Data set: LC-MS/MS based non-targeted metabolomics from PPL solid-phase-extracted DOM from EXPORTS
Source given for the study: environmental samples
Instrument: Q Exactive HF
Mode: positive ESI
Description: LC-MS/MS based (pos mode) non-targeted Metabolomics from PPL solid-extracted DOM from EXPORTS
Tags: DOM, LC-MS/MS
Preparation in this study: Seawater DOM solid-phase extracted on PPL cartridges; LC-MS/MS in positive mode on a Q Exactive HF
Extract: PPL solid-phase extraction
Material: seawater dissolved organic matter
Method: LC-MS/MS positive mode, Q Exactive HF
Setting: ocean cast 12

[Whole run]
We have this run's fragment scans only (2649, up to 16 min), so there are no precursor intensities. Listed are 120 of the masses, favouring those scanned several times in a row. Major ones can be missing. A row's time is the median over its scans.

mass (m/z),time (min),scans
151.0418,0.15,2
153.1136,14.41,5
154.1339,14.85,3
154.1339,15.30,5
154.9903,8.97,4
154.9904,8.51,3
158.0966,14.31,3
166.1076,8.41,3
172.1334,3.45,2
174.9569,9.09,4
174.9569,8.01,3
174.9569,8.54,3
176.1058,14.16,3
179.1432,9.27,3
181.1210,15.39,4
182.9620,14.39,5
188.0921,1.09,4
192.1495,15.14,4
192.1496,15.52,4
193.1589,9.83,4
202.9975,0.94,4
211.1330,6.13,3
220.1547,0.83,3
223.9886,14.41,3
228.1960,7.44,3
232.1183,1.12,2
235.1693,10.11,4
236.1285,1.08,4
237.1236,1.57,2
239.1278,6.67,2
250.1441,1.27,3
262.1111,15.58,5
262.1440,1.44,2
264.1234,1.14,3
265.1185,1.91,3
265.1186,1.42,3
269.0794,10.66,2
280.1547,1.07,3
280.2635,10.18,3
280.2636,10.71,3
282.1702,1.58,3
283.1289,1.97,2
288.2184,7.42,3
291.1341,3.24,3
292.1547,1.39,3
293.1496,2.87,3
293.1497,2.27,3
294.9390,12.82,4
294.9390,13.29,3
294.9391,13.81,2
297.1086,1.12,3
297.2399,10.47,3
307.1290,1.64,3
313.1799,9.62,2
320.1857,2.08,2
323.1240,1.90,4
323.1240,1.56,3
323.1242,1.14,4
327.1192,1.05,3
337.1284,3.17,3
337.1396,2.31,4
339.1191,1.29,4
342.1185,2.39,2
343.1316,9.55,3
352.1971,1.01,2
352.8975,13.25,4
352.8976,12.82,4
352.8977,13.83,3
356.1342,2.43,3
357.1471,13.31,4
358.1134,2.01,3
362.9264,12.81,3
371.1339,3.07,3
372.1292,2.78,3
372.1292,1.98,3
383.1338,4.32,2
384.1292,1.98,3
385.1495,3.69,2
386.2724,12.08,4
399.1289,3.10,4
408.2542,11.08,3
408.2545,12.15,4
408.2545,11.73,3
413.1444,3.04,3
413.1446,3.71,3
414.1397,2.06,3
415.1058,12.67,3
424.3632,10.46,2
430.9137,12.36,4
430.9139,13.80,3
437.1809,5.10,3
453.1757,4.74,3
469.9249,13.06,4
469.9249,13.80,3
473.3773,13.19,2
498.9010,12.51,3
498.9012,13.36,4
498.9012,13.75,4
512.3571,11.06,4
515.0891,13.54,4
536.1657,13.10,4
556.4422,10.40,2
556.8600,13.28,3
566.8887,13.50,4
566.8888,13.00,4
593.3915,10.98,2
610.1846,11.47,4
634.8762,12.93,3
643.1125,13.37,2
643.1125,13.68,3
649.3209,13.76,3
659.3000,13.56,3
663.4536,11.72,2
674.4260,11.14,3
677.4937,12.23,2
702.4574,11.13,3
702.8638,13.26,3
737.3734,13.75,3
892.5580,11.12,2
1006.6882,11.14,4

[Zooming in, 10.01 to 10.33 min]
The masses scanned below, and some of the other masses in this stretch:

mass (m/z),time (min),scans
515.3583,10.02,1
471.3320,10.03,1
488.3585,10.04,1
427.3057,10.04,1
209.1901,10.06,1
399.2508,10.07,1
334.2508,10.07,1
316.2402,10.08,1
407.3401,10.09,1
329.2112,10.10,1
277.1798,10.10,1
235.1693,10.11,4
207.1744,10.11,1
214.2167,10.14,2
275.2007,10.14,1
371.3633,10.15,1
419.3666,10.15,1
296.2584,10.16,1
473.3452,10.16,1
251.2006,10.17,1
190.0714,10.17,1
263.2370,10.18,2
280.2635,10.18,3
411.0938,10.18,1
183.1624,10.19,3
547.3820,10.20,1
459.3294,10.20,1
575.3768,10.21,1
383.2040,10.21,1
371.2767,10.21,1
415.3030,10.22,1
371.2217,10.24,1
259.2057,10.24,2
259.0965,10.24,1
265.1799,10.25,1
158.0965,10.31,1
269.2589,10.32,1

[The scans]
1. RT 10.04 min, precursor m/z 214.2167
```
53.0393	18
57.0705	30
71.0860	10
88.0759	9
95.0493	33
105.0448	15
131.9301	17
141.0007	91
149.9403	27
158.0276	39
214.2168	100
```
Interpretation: Tentative composition C13H28NO+.

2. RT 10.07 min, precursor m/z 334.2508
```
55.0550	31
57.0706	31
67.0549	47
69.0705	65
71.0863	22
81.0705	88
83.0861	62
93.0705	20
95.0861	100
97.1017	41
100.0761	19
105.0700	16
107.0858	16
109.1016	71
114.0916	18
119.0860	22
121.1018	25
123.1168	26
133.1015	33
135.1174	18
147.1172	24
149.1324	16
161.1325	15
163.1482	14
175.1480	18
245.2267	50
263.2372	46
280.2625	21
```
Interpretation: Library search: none. No formula scored well. Small ions: 163.1482 C12H19+, 161.1325 C12H17+, 147.1172 C11H15+, 135.1174 C10H15+, 133.1015 C10H13+, 123.1168 C9H15+, 121.1018 C9H13+, 119.0860 C9H11+, 114.0916 C6H12NO+, 109.1016 C8H13+, 107.0858 C8H11+, 105.0700 C8H9+, 100.0761 C5H10NO+, 97.1017 C7H13+, 95.0861 C7H11+, 93.0705 C7H9+, 83.0861 C6H11+, 81.0705 C6H9+, 69.0705 C5H9+, 67.0549 C5H7+.

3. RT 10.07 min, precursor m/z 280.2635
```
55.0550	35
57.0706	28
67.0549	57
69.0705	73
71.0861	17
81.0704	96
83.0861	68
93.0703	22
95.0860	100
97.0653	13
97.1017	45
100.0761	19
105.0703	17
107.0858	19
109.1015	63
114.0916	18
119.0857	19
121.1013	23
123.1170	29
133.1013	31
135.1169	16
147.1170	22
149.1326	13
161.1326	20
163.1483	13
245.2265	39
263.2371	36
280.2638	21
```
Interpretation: A weak lead: FA 18:2 amide, C18H33NO, [M+H]+.
Annotated peaks:
55.0550 C4H7+
57.0706 C4H9+
67.0549 C5H7+
69.0705 C5H9+
71.0861 C5H11+
81.0704 C6H9+ (C12H25NO lost)
83.0861 C6H11+ (C12H23NO lost)
93.0703 C7H9+ (C11H25NO lost)
95.0860 C7H11+ (C11H23NO lost)
97.0653 C6H9O+ (C12H25N lost)
97.1017 C7H13+ (C11H21NO lost)
100.0761 C5H10NO+ (C13H24 lost)
105.0703 C8H9+
107.0858 C8H11+ (C10H23NO lost)
109.1015 C8H13+ (C10H21NO lost)
114.0916 C6H12NO+ (C12H22 lost)
119.0857 C9H11+
121.1013 C9H13+ (C9H21NO lost)
123.1170 C9H15+ (C9H19NO lost)
133.1013 C10H13+
135.1169 C10H15+ (C8H19NO lost)
147.1170 C11H15+
149.1326 C11H17+ (C7H17NO lost)
163.1483 C12H19+ (C6H15NO lost)
245.2265 C18H29+ (H2O + NH3 lost)
263.2371 C18H31O+ (NH3 lost)
280.2638 C18H34NO+ precursor

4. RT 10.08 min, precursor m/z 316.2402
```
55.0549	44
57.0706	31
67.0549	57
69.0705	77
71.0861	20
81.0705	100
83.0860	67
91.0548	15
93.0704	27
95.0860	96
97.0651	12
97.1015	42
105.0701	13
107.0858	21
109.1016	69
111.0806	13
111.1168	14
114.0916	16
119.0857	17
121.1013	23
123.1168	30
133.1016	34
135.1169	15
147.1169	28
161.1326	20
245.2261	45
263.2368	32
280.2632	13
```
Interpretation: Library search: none. Formula candidates: C18H35ClNO+, score 0.08. Precursor loses HCl to 280.2632. Small ions: 161.1326 C12H17+, 147.1169 C11H15+, 135.1169 C10H15+, 133.1016 C10H13+, 123.1168 C9H15+, 121.1013 C9H13+, 119.0857 C9H11+, 114.0916 C6H12NO+, 111.1168 C8H15+, 111.0806 C7H11O+, 109.1016 C8H13+, 107.0858 C8H11+, 105.0701 C8H9+, 97.1015 C7H13+, 97.0651 C6H9O+, 95.0860 C7H11+, 93.0704 C7H9+, 91.0548 C7H7+, 83.0860 C6H11+, 81.0705 C6H9+, 71.0861 C5H11+, 69.0705 C5H9+, 67.0549 C5H7+.

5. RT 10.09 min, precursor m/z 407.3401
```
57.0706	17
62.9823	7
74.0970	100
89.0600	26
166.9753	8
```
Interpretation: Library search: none. No formula scored well. Small ions: 89.0600 C4H9O2+, 74.0970 C4H12N+. Possible markers: 89.0600 (polyethylene glycol unit).

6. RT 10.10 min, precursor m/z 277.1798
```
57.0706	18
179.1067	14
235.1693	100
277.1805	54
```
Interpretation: [M+H]+ of C17H24O3; a weak lead is (2,6-ditert-butyl-4-formylphenyl) acetate, CC(=O)Oc1c(C(C)(C)C)cc(C=O)cc1C(C)(C)C or something close to it.
Annotated peaks:
57.0706 C4H9+
179.1067 C11H15O2+ (C6H10O lost)
235.1693 C15H23O2+ (C2H2O lost)
277.1805 C17H25O3+ precursor
Chance of each structure for C17H24O3 [M+H]+:
0.37 (2,6-ditert-butyl-4-formylphenyl) acetate, CC(=O)Oc1c(C(C)(C)C)cc(C=O)cc1C(C)(C)C
0.05 (2,4-ditert-butyl-6-formylphenyl) acetate, CC(=O)Oc1c(C=O)cc(C(C)(C)C)cc1C(C)(C)C
0.03 (3,6-ditert-butyl-2-formylphenyl) acetate, CC(=O)Oc1c(C(C)(C)C)ccc(C(C)(C)C)c1C=O
0.03 CC(=O)OC=C1C=C(C(C)(C)C)C(=O)C(C(C)(C)C)=C1
0.52 something else

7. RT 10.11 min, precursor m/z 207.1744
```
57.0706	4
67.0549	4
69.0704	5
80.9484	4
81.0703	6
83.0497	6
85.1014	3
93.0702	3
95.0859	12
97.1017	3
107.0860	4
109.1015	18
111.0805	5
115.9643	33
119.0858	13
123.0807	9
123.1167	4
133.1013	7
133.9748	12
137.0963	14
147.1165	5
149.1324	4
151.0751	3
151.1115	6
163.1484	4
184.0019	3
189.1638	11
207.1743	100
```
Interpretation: Likely formula C14H22O ([M+H]+, ion C14H23O+).
Annotated peaks:
57.0706 C4H9+ (C10H14O lost)
67.0549 C5H7+ (C9H16O lost)
69.0704 C5H9+ (C9H14O lost)
81.0703 C6H9+ (C8H14O lost)
83.0497 C5H7O+ (C9H16 lost)
85.1014 C6H13+ (C8H10O lost)
93.0702 C7H9+ (C7H14O lost)
95.0859 C7H11+ (C7H12O lost)
97.1017 C7H13+ (C7H10O lost)
107.0860 C8H11+ (C6H12O lost)
109.1015 C8H13+ (C6H10O lost)
111.0805 C7H11O+ (C7H12 lost)
119.0858 C9H11+ (C5H12O lost)
123.0807 C8H11O+ (C6H12 lost)
123.1167 C9H15+ (C5H8O lost)
133.1013 C10H13+ (C4H10O lost)
137.0963 C9H13O+ (C5H10 lost)
147.1165 C11H15+ (C3H8O lost)
149.1324 C11H17+ (C3H6O lost)
151.1115 C10H15O+ (C4H8 lost)
163.1484 C12H19+ (C2H4O lost)
189.1638 C14H21+ (H2O lost)
207.1743 C14H23O+ precursor

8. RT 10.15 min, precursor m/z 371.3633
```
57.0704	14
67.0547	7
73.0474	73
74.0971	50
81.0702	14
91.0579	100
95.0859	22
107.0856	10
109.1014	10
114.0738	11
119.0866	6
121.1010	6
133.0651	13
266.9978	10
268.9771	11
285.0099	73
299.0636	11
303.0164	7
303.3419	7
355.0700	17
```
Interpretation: Tentative composition C22H47N2O2+. This scan alone may not settle the call.

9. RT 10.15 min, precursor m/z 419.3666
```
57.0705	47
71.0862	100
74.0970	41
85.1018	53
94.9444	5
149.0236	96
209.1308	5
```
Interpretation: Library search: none. No formula scored well. Small ions: 85.1018 C6H13+, 74.0970 C4H12N+, 71.0862 C5H11+, 57.0705 C4H9+.

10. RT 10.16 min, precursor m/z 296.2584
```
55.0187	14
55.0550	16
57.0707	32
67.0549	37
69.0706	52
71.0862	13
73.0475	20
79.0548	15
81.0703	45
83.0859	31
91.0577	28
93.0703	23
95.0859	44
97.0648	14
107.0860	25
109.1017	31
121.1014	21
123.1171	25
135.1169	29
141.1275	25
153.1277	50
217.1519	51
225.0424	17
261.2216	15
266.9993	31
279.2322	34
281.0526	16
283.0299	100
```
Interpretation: Likely formula C18H30O2 ([M+NH4]+, ion C18H34NO2+).
Annotated peaks:
55.0187 C3H3O+
55.0550 C4H7+
57.0707 C4H9+
67.0549 C5H7+
69.0706 C5H9+
71.0862 C5H11+
79.0548 C6H7+
81.0703 C6H9+
83.0859 C6H11+
93.0703 C7H9+
95.0859 C7H11+
97.0648 C6H9O+ (C12H25NO lost)
107.0860 C8H11+ (C10H23NO2 lost)
109.1017 C8H13+ (C10H21NO2 lost)
121.1014 C9H13+ (C9H21NO2 lost)
123.1171 C9H15+ (C9H19NO2 lost)
135.1169 C10H15+ (C8H19NO2 lost)
141.1275 C9H17O+ (C9H17NO lost)
153.1277 C10H17O+ (C8H17NO lost)
261.2216 C18H29O+ (H2O + NH3 lost)
279.2322 C18H31O2+ (NH3 lost)

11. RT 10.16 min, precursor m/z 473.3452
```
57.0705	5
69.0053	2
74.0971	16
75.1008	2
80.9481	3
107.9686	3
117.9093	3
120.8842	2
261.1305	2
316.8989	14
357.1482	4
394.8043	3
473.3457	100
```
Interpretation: Tentative composition C24H50NaO7+.

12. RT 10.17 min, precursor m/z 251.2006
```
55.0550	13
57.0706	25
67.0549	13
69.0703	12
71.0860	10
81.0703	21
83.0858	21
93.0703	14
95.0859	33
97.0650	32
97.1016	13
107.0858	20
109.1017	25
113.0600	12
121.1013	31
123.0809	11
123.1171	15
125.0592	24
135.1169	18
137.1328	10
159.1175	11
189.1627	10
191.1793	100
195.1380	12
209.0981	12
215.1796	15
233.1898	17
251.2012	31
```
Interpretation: [M+H]+ of C16H26O2, probably Sclareolide, CC1(C)CCCC2(C)C1CCC1(C)OC(=O)CC12.
Annotated peaks:
55.0550 C4H7+ (C12H20O2 lost)
57.0706 C4H9+ (C12H18O2 lost)
67.0549 C5H7+ (C11H20O2 lost)
69.0703 C5H9+ (C11H18O2 lost)
71.0860 C5H11+ (C11H16O2 lost)
81.0703 C6H9+ (C10H18O2 lost)
83.0858 C6H11+ (C10H16O2 lost)
93.0703 C7H9+ (C9H18O2 lost)
95.0859 C7H11+ (C9H16O2 lost)
97.0650 C6H9O+ (C10H18O lost)
97.1016 C7H13+ (C9H14O2 lost)
107.0858 C8H11+ (C8H16O2 lost)
109.1017 C8H13+ (C8H14O2 lost)
113.0600 C6H9O2+ (C10H18 lost)
121.1013 C9H13+ (C7H14O2 lost)
123.0809 C8H11O+ (C8H16O lost)
123.1171 C9H15+ (C7H12O2 lost)
125.0592 C7H9O2+ (C9H18 lost)
135.1169 C10H15+ (C6H12O2 lost)
137.1328 C10H17+ (C6H10O2 lost)
191.1793 C14H23+ (C2H4O2 lost)
195.1380 C12H19O2+ (C4H8 lost)
215.1796 C16H23+ (2 H2O lost)
233.1898 C16H25O+ (H2O lost)
251.2012 C16H27O2+ precursor
Chance of each structure for C16H26O2 [M+H]+:
0.78 Sclareolide, CC1(C)CCCC2(C)C1CCC1(C)OC(=O)CC12
0.22 something else

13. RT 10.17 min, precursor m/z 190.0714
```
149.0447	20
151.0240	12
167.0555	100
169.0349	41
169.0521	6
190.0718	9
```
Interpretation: Likely siloxane background ion.

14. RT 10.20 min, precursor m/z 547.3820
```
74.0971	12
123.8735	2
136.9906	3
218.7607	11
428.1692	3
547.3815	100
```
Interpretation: Tentative composition C27H56NaO9+. This ion alone may not settle the call.

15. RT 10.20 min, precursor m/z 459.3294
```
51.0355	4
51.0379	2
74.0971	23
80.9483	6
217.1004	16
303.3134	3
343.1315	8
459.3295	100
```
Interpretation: Tentative composition C23H48NaO7+. This ion alone may not settle the call.

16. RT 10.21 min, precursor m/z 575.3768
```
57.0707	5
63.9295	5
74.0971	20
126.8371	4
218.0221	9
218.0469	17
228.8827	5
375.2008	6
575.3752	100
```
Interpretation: The ion is C28H56NaO10+. This ion alone may not settle the call.

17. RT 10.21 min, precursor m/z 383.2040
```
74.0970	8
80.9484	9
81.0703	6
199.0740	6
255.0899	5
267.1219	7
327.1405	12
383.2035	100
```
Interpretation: Tentative composition C18H32NaO7+.

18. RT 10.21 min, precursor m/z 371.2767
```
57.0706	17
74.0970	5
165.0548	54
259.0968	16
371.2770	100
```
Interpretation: The ion is C19H40NaO5+. This ion alone may not settle the call.

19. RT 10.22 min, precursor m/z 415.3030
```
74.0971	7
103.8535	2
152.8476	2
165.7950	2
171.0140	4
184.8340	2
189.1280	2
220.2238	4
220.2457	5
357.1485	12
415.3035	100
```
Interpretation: The ion is C21H44NaO6+. This ion alone may not settle the call.

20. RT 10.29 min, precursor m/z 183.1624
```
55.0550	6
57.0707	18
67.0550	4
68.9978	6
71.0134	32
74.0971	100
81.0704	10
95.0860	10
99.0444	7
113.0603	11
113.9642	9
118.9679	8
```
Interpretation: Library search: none. No formula scored well. Small ions: 74.0971 C4H12N+.

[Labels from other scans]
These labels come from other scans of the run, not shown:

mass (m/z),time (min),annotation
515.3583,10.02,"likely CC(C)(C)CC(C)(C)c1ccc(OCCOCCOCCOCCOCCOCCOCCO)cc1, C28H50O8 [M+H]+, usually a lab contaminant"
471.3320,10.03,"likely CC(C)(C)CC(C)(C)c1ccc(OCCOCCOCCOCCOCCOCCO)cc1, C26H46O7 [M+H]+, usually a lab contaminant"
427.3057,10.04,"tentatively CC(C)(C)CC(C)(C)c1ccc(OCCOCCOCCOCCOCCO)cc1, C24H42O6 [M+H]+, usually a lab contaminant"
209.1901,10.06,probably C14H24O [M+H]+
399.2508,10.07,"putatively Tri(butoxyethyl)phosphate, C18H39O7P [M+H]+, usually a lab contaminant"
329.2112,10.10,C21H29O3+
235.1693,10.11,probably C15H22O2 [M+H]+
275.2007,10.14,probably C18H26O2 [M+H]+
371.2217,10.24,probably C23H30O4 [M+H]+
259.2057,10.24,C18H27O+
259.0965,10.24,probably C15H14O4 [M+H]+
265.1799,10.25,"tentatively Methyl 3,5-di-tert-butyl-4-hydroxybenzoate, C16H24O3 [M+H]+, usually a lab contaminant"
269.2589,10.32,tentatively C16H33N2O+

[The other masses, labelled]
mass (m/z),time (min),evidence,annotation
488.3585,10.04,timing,"probably [M+NH4]+ of the molecule that gives 471.3320 (C26H46O7), usually a lab contaminant"
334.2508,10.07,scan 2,not assigned
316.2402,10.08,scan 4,not assigned
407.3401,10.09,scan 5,not assigned
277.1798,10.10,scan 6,"tentatively (2,6-ditert-butyl-4-formylphenyl) acetate or an isomer, C17H24O3 [M+H]+, usually a lab contaminant"
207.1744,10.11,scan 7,probably C14H22O [M+H]+
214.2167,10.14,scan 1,tentatively C13H28NO+
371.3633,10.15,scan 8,tentatively C22H47N2O2+
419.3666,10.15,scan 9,not assigned
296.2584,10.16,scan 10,probably C18H30O2 [M+NH4]+
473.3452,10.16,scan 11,tentatively C24H50NaO7+
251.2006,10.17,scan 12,"likely Sclareolide, C16H26O2 [M+H]+"
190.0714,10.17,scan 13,probably a siloxane background ion
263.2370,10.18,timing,probably [M+H-NH3]+ of the molecule that gives 280.2635 (tentatively FA 18:2 amide)
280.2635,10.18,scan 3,"tentatively FA 18:2 amide, C18H33NO [M+H]+"
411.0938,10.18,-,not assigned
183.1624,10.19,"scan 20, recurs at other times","not assigned (perhaps background, or a peak's tail)"
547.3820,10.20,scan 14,tentatively C27H56NaO9+
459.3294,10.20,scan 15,tentatively C23H48NaO7+
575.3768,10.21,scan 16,probably C28H56NaO10+
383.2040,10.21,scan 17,tentatively C18H32NaO7+
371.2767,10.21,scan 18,probably C19H40NaO5+
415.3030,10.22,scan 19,probably C21H44NaO6+
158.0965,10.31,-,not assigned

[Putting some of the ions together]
- At 10.03 min, 2 masses probably come from one molecule, likely CC(C)(C)CC(C)(C)c1ccc(OCCOCCOCCOCCOCCOCCO)cc1 (C26H46O7), usually a lab contaminant: 471.3320 [M+H]+ and 488.3585 [M+NH4]+.
- At 10.18 min, 2 masses probably come from one molecule, tentatively FA 18:2 amide (C18H33NO): 280.2635 [M+H]+ and 263.2370 [M+H-NH3]+.